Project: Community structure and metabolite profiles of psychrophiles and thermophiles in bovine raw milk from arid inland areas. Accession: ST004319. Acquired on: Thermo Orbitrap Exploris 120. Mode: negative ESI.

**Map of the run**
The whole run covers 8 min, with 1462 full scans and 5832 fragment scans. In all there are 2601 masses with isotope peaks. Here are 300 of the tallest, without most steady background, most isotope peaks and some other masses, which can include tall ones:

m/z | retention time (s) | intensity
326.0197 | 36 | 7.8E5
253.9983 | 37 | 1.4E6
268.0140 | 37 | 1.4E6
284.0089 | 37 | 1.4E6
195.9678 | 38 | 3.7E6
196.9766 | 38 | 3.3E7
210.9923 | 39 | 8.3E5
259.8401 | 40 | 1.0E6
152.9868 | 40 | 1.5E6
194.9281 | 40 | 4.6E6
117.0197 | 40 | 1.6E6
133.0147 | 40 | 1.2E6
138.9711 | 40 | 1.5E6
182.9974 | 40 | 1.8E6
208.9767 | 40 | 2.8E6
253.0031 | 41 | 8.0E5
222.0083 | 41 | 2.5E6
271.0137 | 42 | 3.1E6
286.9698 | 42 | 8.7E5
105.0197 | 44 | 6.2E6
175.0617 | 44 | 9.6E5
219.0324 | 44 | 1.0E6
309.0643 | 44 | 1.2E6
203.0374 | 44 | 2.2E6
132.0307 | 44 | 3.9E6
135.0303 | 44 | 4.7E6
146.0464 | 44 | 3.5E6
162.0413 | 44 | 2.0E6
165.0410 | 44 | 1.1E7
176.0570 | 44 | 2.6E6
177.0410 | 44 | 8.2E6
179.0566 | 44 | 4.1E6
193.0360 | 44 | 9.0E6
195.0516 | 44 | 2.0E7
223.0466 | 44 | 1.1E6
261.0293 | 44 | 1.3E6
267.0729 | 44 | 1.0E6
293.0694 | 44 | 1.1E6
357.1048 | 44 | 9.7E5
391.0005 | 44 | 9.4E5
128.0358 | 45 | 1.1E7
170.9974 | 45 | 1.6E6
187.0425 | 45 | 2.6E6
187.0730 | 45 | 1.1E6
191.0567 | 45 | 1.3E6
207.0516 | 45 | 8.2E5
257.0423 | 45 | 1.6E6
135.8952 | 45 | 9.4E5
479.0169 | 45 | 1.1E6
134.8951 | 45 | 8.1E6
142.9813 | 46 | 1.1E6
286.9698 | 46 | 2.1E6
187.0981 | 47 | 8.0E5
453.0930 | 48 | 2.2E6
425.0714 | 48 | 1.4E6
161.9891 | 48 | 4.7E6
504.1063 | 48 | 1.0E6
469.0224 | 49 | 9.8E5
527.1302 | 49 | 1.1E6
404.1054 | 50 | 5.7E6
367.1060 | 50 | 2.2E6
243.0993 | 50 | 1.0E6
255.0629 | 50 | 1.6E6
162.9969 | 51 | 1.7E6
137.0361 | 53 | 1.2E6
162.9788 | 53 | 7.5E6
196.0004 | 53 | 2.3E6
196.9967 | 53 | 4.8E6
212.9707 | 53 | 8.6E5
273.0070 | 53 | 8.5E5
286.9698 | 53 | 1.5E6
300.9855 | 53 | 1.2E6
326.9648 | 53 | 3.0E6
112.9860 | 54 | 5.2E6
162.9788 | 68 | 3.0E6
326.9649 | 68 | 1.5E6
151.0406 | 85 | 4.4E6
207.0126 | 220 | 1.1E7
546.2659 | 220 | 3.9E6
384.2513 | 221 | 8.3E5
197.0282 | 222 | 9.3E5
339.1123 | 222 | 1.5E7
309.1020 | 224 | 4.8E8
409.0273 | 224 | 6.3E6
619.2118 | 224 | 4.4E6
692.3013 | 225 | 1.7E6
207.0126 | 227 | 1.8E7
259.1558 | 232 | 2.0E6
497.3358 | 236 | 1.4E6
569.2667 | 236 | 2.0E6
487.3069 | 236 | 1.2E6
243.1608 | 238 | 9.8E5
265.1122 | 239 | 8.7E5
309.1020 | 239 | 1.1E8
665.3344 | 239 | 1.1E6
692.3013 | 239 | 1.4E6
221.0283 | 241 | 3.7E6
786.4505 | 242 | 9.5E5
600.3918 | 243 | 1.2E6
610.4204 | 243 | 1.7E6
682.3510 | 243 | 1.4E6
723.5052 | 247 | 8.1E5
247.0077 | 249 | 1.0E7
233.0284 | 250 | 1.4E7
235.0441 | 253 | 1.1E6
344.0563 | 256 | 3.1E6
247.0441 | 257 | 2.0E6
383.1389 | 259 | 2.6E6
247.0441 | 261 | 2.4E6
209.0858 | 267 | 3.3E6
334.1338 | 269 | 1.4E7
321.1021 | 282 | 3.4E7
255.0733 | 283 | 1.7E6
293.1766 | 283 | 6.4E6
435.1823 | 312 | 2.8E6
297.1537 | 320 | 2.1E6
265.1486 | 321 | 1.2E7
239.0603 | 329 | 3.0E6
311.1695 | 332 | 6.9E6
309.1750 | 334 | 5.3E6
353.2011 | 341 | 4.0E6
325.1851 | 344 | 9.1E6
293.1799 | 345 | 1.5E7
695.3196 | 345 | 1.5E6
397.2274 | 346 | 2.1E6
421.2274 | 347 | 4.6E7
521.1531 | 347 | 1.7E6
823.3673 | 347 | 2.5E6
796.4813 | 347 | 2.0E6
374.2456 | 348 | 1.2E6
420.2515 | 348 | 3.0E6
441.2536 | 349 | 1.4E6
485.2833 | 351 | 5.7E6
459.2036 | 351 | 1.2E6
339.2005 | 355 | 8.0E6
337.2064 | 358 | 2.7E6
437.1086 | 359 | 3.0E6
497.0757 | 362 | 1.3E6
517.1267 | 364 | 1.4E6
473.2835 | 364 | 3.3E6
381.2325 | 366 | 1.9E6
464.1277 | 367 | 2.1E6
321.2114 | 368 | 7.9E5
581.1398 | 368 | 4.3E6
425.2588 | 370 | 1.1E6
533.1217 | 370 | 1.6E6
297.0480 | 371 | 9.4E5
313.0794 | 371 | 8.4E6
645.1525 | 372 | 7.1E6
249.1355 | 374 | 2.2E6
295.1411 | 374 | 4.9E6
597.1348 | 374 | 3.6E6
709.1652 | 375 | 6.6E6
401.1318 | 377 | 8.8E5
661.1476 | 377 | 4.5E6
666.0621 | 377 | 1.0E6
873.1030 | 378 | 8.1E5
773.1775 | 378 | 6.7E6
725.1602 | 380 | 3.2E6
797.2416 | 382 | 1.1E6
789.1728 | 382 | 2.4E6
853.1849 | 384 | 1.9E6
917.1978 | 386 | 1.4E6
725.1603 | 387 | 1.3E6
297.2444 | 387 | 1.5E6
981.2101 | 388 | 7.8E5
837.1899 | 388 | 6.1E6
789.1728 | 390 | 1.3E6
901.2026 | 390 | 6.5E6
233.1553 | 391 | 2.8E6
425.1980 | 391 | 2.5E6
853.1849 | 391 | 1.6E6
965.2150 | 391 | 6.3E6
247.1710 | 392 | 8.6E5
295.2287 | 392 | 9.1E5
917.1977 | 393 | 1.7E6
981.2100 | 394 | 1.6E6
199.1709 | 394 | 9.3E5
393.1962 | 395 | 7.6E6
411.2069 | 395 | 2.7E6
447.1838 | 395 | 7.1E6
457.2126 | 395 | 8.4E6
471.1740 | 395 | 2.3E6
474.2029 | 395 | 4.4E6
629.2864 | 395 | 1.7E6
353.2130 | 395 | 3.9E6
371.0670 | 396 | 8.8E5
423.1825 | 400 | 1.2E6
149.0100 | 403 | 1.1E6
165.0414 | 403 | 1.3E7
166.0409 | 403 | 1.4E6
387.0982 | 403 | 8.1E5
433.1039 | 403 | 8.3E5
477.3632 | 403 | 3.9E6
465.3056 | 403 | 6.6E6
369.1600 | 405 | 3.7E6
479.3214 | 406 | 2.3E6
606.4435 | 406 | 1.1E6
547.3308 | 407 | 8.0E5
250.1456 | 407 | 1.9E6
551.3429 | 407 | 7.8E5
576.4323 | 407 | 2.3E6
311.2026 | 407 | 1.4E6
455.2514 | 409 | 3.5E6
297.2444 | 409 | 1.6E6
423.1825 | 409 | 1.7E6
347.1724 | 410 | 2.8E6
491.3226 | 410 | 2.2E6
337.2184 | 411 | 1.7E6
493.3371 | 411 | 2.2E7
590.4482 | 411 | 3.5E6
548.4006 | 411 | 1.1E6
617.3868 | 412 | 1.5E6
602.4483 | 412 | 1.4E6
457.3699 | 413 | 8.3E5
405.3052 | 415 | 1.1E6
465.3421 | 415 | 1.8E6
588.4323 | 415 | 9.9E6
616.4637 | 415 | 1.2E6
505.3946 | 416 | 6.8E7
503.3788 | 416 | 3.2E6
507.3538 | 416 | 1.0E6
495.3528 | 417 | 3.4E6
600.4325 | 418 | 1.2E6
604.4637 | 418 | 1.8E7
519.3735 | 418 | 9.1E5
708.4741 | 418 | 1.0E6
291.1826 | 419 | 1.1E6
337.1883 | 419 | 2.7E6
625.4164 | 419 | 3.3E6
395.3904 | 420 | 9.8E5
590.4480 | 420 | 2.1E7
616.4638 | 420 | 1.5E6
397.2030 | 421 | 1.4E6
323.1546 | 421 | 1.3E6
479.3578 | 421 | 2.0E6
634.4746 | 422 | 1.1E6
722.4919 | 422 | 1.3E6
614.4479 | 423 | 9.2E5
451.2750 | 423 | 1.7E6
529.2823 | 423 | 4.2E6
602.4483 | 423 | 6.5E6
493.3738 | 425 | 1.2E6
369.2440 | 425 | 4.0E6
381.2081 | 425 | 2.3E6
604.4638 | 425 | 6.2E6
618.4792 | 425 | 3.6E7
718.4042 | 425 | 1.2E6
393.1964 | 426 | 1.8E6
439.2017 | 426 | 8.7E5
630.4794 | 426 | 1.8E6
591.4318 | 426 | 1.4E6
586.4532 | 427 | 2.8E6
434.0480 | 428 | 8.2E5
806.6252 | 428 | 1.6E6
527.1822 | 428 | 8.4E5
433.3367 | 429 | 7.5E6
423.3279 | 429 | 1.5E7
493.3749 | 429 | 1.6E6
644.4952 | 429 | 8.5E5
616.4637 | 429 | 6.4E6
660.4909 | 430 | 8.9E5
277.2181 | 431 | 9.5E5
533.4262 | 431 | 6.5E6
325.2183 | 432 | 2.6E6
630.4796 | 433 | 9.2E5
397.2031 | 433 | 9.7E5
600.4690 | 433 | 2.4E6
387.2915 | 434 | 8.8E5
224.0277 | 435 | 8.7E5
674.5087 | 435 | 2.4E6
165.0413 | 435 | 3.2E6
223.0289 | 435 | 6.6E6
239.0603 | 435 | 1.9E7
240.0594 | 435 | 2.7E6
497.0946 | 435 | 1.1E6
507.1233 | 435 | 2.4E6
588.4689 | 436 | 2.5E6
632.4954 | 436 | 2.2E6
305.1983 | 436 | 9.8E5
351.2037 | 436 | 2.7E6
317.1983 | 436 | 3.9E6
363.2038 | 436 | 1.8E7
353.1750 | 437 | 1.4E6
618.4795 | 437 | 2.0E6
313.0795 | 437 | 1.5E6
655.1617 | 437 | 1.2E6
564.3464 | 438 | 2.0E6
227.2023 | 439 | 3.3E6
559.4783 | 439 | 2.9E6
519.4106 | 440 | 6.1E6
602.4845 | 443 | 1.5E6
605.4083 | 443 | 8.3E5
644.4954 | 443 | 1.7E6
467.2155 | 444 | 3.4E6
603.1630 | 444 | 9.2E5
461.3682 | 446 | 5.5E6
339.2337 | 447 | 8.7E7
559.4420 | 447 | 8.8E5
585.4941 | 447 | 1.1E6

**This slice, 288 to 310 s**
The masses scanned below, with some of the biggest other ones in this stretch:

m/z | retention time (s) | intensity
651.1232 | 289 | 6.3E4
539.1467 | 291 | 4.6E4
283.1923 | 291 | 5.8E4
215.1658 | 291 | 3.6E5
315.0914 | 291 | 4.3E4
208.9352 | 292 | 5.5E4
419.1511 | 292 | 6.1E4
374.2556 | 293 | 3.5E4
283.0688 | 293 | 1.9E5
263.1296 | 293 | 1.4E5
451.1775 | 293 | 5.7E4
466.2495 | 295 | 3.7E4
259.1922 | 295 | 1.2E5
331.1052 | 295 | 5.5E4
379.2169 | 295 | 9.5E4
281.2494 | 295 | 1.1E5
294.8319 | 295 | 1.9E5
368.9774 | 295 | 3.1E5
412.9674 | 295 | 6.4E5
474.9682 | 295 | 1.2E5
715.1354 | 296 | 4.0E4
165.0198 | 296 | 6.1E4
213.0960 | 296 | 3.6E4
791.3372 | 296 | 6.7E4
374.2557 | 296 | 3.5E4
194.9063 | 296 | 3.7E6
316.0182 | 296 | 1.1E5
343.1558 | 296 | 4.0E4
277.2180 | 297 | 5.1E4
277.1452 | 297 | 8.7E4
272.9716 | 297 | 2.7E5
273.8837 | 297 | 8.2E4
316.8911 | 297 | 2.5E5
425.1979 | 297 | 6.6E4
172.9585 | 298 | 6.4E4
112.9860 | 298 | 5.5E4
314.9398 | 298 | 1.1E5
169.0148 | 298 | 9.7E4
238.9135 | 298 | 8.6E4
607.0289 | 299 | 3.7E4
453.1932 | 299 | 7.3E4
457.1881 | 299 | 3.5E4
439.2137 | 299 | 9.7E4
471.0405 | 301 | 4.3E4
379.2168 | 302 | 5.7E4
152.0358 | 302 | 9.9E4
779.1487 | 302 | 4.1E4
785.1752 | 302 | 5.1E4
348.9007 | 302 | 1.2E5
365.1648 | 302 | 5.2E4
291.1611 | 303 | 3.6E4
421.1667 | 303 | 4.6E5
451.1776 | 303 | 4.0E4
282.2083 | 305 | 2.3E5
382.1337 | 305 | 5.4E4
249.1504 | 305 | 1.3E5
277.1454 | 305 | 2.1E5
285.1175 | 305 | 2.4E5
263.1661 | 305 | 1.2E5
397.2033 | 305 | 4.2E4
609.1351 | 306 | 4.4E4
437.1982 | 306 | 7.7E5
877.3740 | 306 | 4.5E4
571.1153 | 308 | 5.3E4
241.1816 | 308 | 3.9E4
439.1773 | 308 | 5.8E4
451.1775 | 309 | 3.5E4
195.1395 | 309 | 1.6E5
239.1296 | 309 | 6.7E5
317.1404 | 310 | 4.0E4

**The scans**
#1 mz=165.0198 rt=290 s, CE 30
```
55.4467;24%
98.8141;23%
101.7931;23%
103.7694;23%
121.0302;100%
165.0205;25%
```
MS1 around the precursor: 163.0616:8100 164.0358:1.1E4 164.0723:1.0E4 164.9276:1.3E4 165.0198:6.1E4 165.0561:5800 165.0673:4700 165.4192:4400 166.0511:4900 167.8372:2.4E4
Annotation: C8H5O4-; most likely C8H6O4 as [M-H]-. No structure assigned. A better scan would help confirm this. (p = 0.92).
Peak formulas, by exact mass: 165.0205 C8H5O4- precursor | 121.0302 C7H5O2-
Possible structures for C8H6O4 [M-H]- (probability): Terephthalic acid, O=C(O)c1ccc(C(=O)O)cc1: 32% | something else: 68%

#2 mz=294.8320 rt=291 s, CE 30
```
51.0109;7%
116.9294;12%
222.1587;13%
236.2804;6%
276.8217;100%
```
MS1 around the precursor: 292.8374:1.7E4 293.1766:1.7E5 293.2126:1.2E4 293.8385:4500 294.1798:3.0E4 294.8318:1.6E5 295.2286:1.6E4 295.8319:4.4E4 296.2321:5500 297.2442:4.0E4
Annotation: Reads as inorganic or metal-containing ion. (p = 0.80)

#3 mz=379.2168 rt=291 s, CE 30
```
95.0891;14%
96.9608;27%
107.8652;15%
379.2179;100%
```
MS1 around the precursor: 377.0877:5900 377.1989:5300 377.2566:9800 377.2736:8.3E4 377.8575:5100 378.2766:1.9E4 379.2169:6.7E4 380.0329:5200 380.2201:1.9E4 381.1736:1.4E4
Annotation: C18H35O6S-; most likely C18H36O6S as [M-H]-. No structure assigned.

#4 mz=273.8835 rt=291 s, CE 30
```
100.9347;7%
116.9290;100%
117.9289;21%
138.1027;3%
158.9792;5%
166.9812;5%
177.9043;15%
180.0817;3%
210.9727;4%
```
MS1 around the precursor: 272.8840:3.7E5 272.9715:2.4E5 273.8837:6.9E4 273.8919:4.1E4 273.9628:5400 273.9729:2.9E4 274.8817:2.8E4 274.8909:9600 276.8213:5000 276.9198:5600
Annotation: Reads as inorganic or metal-containing ion. (p = 0.80) The spectrum may be mixed.

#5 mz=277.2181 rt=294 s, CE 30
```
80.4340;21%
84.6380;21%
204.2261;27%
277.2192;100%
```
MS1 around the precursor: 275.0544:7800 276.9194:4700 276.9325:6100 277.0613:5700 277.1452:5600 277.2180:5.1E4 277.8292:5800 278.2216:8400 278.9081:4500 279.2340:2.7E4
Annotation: The ion is C18H29O2-. A better scan would help confirm this.

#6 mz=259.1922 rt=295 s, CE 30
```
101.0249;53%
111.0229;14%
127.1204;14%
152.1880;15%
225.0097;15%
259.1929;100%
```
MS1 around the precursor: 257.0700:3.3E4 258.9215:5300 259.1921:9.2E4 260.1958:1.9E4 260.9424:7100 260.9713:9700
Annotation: Best ion formula, uncertain: C14H27O4-.

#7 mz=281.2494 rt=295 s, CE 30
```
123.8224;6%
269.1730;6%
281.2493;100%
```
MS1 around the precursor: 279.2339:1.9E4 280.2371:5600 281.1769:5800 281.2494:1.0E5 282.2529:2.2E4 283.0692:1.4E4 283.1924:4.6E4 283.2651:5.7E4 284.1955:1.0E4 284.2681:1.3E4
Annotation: The ion is C18H33O2-. A better scan would help confirm this.

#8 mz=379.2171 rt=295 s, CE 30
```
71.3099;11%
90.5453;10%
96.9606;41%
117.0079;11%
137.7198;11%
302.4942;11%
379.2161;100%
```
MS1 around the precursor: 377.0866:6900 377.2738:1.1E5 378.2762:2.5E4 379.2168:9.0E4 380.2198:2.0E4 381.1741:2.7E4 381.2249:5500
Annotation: Best ion formula, uncertain: C18H35O6S-. A better scan would help confirm this.

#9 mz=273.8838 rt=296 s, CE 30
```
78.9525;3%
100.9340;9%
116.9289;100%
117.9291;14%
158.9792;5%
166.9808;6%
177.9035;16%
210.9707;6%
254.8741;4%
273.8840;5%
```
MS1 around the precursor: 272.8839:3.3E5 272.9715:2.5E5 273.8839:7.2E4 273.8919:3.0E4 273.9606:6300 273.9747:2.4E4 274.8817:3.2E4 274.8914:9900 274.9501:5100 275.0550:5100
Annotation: Reads as inorganic or metal-containing ion. (p = 0.80)

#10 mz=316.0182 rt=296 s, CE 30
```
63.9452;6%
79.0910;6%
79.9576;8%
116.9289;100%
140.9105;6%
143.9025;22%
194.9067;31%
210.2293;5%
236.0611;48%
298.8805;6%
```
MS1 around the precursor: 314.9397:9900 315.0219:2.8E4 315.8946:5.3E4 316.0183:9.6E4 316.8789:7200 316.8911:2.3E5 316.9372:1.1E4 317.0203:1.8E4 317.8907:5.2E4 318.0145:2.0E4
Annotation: Reads as inorganic or metal-containing ion. (p = 0.80)

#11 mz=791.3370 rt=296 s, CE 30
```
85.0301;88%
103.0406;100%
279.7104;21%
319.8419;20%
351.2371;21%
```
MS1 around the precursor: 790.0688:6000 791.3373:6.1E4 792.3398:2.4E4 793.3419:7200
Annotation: No confident formula. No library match.

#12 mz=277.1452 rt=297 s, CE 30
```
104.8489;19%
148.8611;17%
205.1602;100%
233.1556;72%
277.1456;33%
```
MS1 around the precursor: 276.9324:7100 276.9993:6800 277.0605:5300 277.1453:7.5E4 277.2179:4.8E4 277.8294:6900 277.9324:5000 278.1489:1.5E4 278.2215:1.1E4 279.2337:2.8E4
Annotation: C16H21O4-; most likely C16H22O4 as [M-H]-. No structure assigned. (p = 0.80) The spectrum may be mixed.
Peak formulas, by exact mass: 277.1456 C16H21O4- precursor | 233.1556 C15H21O2- | 205.1602 C14H21O-
Possible structures for C16H22O4 [M-H]- (probability): 2-(3,5-dibutyl-4-hydroxyphenyl)-2-oxoacetic acid, CCCCc1cc(C(=O)C(=O)O)cc(CCCC)c1O: 15% | 2-[3,5-di(butan-2-yl)-4-hydroxyphenyl]-2-oxoacetic acid, CCC(C)c1cc(C(=O)C(=O)O)cc(C(C)CC)c1O: 4% | something else: 81%

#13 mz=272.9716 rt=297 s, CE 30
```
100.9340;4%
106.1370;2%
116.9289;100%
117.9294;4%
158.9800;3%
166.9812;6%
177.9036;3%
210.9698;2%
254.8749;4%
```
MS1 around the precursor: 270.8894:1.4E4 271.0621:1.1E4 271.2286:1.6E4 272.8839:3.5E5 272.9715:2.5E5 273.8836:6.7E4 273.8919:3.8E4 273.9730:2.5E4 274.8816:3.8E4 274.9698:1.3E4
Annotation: Reads as inorganic or metal-containing ion. (p = 0.80) The spectrum may be mixed.

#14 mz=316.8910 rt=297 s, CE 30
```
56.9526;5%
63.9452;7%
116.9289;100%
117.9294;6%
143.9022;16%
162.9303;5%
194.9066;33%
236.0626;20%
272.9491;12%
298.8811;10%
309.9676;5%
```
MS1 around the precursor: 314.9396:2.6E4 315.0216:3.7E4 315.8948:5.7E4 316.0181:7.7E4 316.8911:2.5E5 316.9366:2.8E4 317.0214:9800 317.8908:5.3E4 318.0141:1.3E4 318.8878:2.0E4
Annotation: Reads as inorganic or metal-containing ion. (p = 0.80)

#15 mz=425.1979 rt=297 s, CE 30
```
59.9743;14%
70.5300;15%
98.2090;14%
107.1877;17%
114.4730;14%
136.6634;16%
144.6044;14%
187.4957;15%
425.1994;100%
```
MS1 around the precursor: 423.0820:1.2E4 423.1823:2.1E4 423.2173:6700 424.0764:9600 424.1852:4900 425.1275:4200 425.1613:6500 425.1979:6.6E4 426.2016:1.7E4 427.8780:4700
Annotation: The ion is C25H29O6-. A better scan would help confirm this. Much of the strong signal is not assigned to this ion.

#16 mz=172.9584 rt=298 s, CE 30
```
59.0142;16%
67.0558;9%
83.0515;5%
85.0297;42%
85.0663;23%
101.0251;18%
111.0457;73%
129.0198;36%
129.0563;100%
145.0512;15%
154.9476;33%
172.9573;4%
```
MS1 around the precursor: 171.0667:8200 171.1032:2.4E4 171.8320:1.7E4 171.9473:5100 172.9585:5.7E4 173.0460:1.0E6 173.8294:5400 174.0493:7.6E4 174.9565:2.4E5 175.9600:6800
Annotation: Neutral losses: H2O to 154.9476. No confident formula. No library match. The spectrum may be mixed.

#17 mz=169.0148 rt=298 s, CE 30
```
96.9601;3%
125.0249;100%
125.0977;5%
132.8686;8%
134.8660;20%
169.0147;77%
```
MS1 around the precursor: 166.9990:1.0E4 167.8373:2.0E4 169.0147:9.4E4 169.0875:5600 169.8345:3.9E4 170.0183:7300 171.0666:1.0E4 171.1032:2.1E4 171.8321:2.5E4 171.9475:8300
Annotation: [M-H]- of C7H6O5; best candidate, uncertain: Gallic acid, O=C(O)c1cc(O)c(O)c(O)c1. (p = 0.52).
Peak formulas, by exact mass: 169.0147 C7H5O5- precursor | 125.0249 C6H5O3-
Possible structures for C7H6O5 [M-H]- (probability): Gallic acid, O=C(O)c1cc(O)c(O)c(O)c1: 52% | Phloroglucinol carboxylic acid, O=C(O)c1c(O)cc(O)cc1O: 8% | something else: 40%

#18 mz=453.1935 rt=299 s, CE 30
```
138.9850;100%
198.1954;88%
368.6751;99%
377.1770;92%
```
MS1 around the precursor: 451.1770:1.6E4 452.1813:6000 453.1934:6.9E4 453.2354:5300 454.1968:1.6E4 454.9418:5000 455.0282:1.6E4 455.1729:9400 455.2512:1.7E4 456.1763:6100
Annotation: [M+HCOO]- of C22H29FO6; best candidate, uncertain: 6-beta-hydroxydexamethasone, CC1CC2C3CC(O)C4=CC(=O)C=CC4(C)C3(F)C(O)CC2(C)C1(O)C(=O)CO. (p = 0.56).
Peak formulas, by exact mass: 377.1770 C21H26FO5-

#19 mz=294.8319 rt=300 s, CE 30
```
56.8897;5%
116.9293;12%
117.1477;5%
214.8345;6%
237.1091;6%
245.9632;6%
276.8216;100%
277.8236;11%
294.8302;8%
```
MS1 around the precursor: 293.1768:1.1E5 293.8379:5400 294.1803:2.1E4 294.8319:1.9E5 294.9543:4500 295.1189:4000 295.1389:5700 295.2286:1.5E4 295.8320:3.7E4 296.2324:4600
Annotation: Reads as inorganic or metal-containing ion. (p = 0.80)

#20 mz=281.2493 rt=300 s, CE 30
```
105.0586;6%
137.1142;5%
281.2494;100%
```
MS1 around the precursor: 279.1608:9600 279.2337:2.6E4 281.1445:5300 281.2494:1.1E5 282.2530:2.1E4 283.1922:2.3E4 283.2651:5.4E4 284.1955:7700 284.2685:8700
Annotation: The ion is C18H33O2-. A better scan would help confirm this.

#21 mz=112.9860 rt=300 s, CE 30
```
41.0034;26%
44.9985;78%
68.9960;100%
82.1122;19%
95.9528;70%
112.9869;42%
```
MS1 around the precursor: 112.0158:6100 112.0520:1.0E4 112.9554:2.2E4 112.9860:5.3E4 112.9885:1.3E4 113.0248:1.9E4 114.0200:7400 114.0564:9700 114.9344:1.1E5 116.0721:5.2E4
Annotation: [M-H]- of C2HF3O2; best candidate, uncertain: Trifluoroacetic acid, O=C(O)C(F)(F)F. The spectrum may be mixed.

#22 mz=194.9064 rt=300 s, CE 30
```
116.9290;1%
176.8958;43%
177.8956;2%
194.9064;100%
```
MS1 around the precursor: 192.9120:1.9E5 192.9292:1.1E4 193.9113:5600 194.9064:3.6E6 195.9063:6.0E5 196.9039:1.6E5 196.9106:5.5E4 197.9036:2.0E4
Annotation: Reads as inorganic or metal-containing ion. (p = 0.80)

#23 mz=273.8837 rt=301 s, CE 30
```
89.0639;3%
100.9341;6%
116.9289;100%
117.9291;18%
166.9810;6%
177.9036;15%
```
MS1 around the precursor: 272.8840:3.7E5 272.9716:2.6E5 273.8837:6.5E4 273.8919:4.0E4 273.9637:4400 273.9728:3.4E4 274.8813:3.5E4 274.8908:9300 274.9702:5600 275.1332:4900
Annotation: Reads as inorganic or metal-containing ion. (p = 0.80) The spectrum may be mixed.

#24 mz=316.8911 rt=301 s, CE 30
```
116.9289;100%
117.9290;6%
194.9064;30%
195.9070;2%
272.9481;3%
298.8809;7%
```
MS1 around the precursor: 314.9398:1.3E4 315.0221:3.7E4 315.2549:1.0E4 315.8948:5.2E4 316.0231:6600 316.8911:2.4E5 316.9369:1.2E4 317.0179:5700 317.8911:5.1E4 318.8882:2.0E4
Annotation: Reads as inorganic or metal-containing ion. (p = 0.80)

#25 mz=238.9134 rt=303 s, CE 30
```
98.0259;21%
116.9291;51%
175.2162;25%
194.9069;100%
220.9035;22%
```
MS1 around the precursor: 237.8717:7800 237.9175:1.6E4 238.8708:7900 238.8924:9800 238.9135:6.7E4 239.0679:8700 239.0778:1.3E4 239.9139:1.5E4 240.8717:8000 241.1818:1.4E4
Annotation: Reads as inorganic or metal-containing ion. (p = 0.65)

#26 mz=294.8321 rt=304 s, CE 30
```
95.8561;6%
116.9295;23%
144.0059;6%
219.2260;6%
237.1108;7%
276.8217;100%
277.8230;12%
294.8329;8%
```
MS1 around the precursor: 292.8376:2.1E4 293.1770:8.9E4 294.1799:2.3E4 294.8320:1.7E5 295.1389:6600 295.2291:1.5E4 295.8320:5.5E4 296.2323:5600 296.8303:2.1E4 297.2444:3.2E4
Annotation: Reads as inorganic or metal-containing ion. (p = 0.80)

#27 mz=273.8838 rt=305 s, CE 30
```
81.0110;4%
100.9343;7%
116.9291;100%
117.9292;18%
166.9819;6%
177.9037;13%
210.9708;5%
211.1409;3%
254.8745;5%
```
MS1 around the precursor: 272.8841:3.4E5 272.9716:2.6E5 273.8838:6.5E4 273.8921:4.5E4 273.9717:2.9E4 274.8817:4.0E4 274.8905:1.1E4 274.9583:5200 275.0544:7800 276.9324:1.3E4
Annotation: Reads as inorganic or metal-containing ion. (p = 0.80) The spectrum may be mixed.

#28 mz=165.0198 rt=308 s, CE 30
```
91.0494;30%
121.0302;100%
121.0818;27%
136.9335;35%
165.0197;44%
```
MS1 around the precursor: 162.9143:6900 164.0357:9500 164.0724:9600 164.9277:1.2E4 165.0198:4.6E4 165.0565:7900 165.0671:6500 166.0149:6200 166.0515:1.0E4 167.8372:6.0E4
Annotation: C8H5O4-; most likely C8H6O4 as [M-H]-. No structure assigned. (p = 0.98).
Peak formulas, by exact mass: 165.0197 C8H5O4- precursor | 121.0302 C7H5O2-
Possible structures for C8H6O4 [M-H]- (probability): Terephthalic acid, O=C(O)c1ccc(C(=O)O)cc1: 37% | something else: 63%

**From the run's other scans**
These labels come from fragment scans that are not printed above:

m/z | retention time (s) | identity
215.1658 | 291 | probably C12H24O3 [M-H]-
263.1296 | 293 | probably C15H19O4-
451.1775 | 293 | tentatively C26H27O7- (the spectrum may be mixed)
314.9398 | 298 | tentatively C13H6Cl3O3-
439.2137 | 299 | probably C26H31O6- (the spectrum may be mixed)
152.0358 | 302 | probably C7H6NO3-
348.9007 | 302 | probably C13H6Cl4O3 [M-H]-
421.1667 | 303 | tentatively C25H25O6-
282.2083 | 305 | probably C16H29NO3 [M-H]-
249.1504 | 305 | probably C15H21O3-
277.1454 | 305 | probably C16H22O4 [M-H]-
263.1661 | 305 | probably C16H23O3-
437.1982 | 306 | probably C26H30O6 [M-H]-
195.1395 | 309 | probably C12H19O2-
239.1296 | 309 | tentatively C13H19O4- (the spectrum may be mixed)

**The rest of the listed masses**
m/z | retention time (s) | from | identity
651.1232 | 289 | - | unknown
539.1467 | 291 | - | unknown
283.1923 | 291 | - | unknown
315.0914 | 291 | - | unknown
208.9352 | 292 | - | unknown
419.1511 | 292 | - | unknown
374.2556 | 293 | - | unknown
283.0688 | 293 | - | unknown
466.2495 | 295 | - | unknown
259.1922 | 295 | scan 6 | tentatively C14H27O4-
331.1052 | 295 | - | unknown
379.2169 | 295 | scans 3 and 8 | probably C18H36O6S [M-H]-
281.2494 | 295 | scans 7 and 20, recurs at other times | probably C18H33O2- (perhaps background, or a peak's tail)
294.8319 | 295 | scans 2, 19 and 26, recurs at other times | probably an inorganic or metal-containing ion (perhaps background, or a peak's tail)
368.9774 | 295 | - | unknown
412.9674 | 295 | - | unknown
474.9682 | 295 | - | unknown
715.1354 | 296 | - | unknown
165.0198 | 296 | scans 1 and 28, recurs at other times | probably C8H6O4 [M-H]- (perhaps background, or a peak's tail)
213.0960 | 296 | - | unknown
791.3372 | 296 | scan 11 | unknown
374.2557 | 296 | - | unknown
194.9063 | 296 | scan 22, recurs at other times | probably an inorganic or metal-containing ion (perhaps background, or a peak's tail)
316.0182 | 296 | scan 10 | probably an inorganic or metal-containing ion
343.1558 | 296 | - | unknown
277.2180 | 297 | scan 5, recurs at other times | probably C18H29O2- (perhaps background, or a peak's tail)
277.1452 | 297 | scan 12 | probably C16H22O4 [M-H]- (the spectrum may be mixed)
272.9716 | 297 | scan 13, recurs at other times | probably an inorganic or metal-containing ion (perhaps background, or a peak's tail)
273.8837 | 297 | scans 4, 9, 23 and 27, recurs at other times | probably an inorganic or metal-containing ion (perhaps background, or a peak's tail)
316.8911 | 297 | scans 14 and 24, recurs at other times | probably an inorganic or metal-containing ion (perhaps background, or a peak's tail)
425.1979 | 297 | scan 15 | probably C25H29O6- (the spectrum may be mixed)
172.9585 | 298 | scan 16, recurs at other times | unknown (perhaps background, or a peak's tail)
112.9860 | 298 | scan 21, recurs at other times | tentatively Trifluoroacetic acid, C2HF3O2 [M-H]- (the spectrum may be mixed), usually a lab contaminant (perhaps background, or a peak's tail)
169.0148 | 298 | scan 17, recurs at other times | tentatively Gallic acid, C7H6O5 [M-H]- (perhaps background, or a peak's tail)
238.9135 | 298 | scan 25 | probably an inorganic or metal-containing ion
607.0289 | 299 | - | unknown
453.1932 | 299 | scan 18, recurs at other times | tentatively 6-beta-hydroxydexamethasone, C22H29FO6 [M+HCOO]- (perhaps background, or a peak's tail)
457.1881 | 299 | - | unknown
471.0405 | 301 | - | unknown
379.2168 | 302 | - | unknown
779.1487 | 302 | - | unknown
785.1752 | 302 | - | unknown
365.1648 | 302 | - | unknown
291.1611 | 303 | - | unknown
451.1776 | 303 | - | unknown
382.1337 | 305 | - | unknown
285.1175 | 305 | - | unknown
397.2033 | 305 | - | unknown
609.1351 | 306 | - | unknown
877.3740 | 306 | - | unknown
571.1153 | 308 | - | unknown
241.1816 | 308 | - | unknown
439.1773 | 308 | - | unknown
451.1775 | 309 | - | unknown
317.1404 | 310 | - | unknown